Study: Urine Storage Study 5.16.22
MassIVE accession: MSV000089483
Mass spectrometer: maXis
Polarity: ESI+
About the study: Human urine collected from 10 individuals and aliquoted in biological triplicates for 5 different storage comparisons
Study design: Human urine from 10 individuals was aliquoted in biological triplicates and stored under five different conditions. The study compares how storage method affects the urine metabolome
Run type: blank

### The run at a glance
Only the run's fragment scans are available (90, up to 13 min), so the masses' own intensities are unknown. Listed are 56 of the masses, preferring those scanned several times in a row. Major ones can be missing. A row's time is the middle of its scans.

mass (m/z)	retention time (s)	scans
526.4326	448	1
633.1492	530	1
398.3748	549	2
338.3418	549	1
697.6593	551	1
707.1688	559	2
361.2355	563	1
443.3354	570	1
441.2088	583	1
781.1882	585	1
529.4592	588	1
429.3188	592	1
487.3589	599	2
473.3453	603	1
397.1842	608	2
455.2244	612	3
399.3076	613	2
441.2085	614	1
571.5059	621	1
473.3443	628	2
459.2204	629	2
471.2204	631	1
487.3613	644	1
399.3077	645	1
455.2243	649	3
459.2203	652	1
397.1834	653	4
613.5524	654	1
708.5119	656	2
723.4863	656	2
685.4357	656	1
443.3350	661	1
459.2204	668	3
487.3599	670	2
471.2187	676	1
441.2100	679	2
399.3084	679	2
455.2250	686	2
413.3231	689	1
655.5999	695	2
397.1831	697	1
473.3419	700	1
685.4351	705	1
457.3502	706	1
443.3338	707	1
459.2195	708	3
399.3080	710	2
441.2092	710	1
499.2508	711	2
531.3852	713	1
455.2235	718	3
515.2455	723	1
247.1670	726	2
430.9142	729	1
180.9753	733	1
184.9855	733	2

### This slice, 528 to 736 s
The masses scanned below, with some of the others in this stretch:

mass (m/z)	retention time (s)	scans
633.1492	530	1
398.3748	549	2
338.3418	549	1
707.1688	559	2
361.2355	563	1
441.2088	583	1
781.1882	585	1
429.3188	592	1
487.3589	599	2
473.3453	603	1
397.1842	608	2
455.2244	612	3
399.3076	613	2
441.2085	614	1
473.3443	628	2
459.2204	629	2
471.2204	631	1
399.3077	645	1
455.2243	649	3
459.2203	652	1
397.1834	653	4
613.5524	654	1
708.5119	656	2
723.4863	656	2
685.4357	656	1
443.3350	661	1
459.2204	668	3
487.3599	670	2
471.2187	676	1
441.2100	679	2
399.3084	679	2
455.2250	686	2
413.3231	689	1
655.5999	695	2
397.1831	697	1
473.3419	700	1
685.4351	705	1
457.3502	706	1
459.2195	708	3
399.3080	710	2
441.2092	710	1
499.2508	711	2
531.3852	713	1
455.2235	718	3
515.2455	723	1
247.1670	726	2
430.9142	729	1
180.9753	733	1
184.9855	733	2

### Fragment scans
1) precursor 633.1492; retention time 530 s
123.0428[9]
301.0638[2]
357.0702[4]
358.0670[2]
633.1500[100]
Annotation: Reads as siloxane background ion. This scan alone may not settle the call.

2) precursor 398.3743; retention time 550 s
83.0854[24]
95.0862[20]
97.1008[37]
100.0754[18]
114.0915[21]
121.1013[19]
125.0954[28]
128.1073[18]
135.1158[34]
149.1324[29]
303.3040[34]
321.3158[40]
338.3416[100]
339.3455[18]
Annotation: By mass alone: 149.1324 C11H17+, 121.1013 C9H13+, 97.1008 C7H13+, 95.0862 C7H11+, 83.0854 C6H11+. Formula candidates: C23H48N3O2+ 0.32.

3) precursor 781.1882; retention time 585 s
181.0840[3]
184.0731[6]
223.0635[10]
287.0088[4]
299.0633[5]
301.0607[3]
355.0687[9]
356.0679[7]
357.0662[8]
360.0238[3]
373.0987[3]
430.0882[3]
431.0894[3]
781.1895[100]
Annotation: Reads as siloxane background ion. This scan alone may not settle the call.

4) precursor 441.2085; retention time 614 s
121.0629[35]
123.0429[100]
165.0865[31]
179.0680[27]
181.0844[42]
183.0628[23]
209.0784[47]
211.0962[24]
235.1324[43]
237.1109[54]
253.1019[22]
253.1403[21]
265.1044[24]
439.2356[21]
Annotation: Formula candidates: C20H34NaO9+ 0.21.

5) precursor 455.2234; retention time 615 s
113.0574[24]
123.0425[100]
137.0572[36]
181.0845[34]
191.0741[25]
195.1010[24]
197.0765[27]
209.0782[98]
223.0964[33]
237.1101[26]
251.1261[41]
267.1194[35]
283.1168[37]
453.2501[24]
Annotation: No confident match or formula.

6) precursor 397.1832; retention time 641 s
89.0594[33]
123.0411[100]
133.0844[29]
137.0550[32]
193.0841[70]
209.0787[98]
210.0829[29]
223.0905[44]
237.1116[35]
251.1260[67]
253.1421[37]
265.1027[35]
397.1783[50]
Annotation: Best ion formula, uncertain: C18H30NaO8+. This scan alone may not settle the call.
Fragment ions:
  89.0594 = C4H9O2+
  133.0844 = C6H13O3+
  265.1027 = C12H18NaO5+ loss of C6H12O3
  397.1783 = C18H30NaO8+ precursor

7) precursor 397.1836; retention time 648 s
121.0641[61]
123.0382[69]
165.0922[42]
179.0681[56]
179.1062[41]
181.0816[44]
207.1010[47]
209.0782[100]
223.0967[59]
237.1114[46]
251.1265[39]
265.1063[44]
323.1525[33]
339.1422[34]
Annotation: Best ion formula, uncertain: C20H29O8+. This scan alone may not settle the call.
Fragment ions:
  121.0641 = C8H9O+
  179.0681 = C10H11O3+
  179.1062 = C11H15O2+
  207.1010 = C12H15O3+ loss of C8H14O5
  223.0967 = C12H15O4+ loss of C8H14O4
  251.1265 = C14H19O4+ loss of C6H10O4
  265.1063 = C14H17O5+ loss of C6H12O3
  339.1422 = C17H23O7+ loss of C3H6O

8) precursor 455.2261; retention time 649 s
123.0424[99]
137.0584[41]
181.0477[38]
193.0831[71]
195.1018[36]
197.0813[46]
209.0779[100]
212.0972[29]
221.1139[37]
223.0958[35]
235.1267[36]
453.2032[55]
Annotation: Best ion formula, uncertain: C23H31N6O2S+. This scan alone may not settle the call.
Fragment ions:
  193.0831 = C7H9N6O+
  221.1139 = C9H13N6O+
  235.1267 = C13H19N2S+

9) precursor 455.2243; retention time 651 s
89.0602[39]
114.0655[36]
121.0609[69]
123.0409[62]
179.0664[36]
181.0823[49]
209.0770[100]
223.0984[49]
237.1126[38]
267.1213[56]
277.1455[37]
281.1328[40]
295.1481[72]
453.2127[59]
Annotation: Best ion formula, uncertain: C23H31N6O2S+. This scan alone may not settle the call.
Fragment ions:
  114.0655 = C4H8N3O+
  179.0664 = C6H7N6O+
  181.0823 = C6H9N6O+

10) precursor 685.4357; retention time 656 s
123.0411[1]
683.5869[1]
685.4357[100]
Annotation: Best ion formula, uncertain: C42H63NaO4P+. This ion alone may not settle the call.

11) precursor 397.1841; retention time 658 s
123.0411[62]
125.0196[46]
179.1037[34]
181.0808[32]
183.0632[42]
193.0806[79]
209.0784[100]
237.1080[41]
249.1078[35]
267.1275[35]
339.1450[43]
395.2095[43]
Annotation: Likely formula C20H28O8 ([M+H]+, ion C20H29O8+). Much of the strong signal is not assigned to this ion.

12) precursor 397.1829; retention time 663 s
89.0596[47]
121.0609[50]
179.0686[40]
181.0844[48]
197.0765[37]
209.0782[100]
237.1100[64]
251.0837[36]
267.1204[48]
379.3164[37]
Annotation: Best ion formula, uncertain: C20H29O8+. This scan alone may not settle the call. Much of the strong signal is not assigned to this ion.

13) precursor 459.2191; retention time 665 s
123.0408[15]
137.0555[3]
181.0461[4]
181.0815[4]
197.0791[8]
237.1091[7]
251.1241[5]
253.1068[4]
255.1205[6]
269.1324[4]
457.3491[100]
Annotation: Likely magnesium adduct ion: MgC16H38N3O8Cl+. This scan alone may not settle the call.

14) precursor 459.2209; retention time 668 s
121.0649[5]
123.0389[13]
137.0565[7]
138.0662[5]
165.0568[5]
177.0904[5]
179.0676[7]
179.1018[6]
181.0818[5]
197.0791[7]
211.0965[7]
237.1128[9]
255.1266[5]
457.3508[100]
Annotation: Likely magnesium adduct ion: MgC16H38N3O8Cl+. This scan alone may not settle the call.

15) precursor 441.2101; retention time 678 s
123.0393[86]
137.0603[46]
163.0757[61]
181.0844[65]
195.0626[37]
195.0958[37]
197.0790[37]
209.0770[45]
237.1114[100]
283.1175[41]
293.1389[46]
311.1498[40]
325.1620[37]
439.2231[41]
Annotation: Likely formula C20H34O9 ([M+Na]+, ion C20H34NaO9+). This scan alone may not settle the call.
Fragment ions:
  163.0757 = C10H11O2+
  195.0626 = C8H12NaO4+
  283.1175 = C14H19O6+
  311.1498 = C16H23O6+

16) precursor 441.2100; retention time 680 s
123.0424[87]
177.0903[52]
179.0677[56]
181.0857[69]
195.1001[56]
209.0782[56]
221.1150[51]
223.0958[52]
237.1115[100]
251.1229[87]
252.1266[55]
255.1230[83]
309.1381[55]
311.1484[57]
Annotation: Likely formula C20H34O9 ([M+Na]+, ion C20H34NaO9+). This scan alone may not settle the call.
Fragment ions:
  177.0903 = C11H13O2+
  179.0677 = C8H12NaO3+
  181.0857 = C10H13O3+
  223.0958 = C12H15O4+
  251.1229 = C12H20NaO4+ loss of C8H14O5
  255.1230 = C13H19O5+ loss of C7H15NaO4
  311.1484 = C16H23O6+

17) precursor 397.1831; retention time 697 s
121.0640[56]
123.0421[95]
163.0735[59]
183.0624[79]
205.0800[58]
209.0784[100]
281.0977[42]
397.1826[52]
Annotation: Likely formula C18H30O8 ([M+Na]+, ion C18H30NaO8+). This scan alone may not settle the call.
Fragment ions:
  121.0640 = C8H9O+
  183.0624 = C7H12NaO4+
  281.0977 = C12H18NaO6+ loss of C6H12O2
  397.1826 = C18H30NaO8+ precursor

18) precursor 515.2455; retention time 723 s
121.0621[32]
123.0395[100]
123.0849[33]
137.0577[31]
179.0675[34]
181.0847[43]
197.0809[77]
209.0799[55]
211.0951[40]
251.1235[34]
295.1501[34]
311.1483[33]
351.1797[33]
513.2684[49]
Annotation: Best ion formula, uncertain: C21H35N6O9+. The call may need more than this one scan.
Fragment ions:
  179.0675 = C6H7N6O+
  181.0847 = C10H13O3+
  211.0951 = C11H15O4+
  311.1483 = C16H23O6+

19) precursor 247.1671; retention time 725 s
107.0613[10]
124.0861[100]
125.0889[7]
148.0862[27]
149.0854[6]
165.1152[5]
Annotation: Best ion formula, uncertain: C12H19N6+.
Fragment ions:
  107.0613 = C6H7N2+ loss of C6H12N4
  124.0861 = C6H10N3+ loss of C6H9N3
  148.0862 = C8H10N3+ loss of C4H9N3

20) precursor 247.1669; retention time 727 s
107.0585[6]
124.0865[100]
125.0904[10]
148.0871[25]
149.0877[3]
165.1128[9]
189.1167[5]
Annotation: Best ion formula, uncertain: C12H19N6+.
Fragment ions:
  124.0865 = C6H10N3+ loss of C6H9N3
  148.0871 = C8H10N3+ loss of C4H9N3
  165.1128 = C8H13N4+ loss of C4H6N2

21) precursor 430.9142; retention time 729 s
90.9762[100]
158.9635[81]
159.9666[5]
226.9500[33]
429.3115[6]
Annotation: Reads as salt cluster ion.

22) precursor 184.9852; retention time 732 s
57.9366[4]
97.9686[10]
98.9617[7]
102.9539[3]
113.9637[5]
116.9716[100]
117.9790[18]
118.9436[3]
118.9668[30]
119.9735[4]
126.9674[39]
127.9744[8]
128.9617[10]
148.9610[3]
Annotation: Reads as inorganic or metal-containing ion.

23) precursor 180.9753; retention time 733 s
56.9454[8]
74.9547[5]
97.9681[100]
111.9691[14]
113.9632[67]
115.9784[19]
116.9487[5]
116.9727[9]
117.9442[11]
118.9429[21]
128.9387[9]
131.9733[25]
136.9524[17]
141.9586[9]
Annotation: Reads as inorganic or metal-containing ion.

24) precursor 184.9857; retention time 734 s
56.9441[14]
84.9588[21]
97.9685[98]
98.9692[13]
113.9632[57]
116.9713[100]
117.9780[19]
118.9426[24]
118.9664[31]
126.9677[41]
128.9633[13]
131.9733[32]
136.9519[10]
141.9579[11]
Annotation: Reads as inorganic or metal-containing ion.

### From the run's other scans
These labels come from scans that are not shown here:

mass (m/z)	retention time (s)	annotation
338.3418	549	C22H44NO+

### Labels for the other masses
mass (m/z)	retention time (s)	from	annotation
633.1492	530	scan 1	probably a siloxane background ion
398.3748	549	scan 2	unlabelled
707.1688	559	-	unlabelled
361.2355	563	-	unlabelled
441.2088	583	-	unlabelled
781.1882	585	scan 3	probably a siloxane background ion
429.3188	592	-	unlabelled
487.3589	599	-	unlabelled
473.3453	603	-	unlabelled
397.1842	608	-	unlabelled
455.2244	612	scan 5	unlabelled
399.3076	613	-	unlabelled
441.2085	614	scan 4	unlabelled
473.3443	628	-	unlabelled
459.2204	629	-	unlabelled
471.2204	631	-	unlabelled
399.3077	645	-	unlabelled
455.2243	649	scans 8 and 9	tentatively C23H31N6O2S+
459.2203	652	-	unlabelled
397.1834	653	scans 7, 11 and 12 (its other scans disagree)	probably C20H28O8 [M+H]+ (the spectrum may be mixed)
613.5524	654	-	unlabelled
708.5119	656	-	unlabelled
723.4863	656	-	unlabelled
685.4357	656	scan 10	tentatively C42H63NaO4P+
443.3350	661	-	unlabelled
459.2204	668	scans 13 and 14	probably a magnesium adduct ion
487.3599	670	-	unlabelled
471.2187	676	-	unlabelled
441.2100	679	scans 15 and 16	probably C20H34O9 [M+Na]+
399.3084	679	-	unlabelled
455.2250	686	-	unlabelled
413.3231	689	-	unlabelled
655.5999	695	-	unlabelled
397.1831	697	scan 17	probably C18H30O8 [M+Na]+
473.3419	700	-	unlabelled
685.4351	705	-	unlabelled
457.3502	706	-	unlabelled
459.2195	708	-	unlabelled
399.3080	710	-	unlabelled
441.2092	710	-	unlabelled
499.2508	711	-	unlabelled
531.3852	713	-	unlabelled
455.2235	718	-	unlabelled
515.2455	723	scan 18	tentatively C21H35N6O9+
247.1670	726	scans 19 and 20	tentatively C12H19N6+
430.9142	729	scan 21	probably a salt cluster ion
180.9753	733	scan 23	probably an inorganic or metal-containing ion
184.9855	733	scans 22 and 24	probably an inorganic or metal-containing ion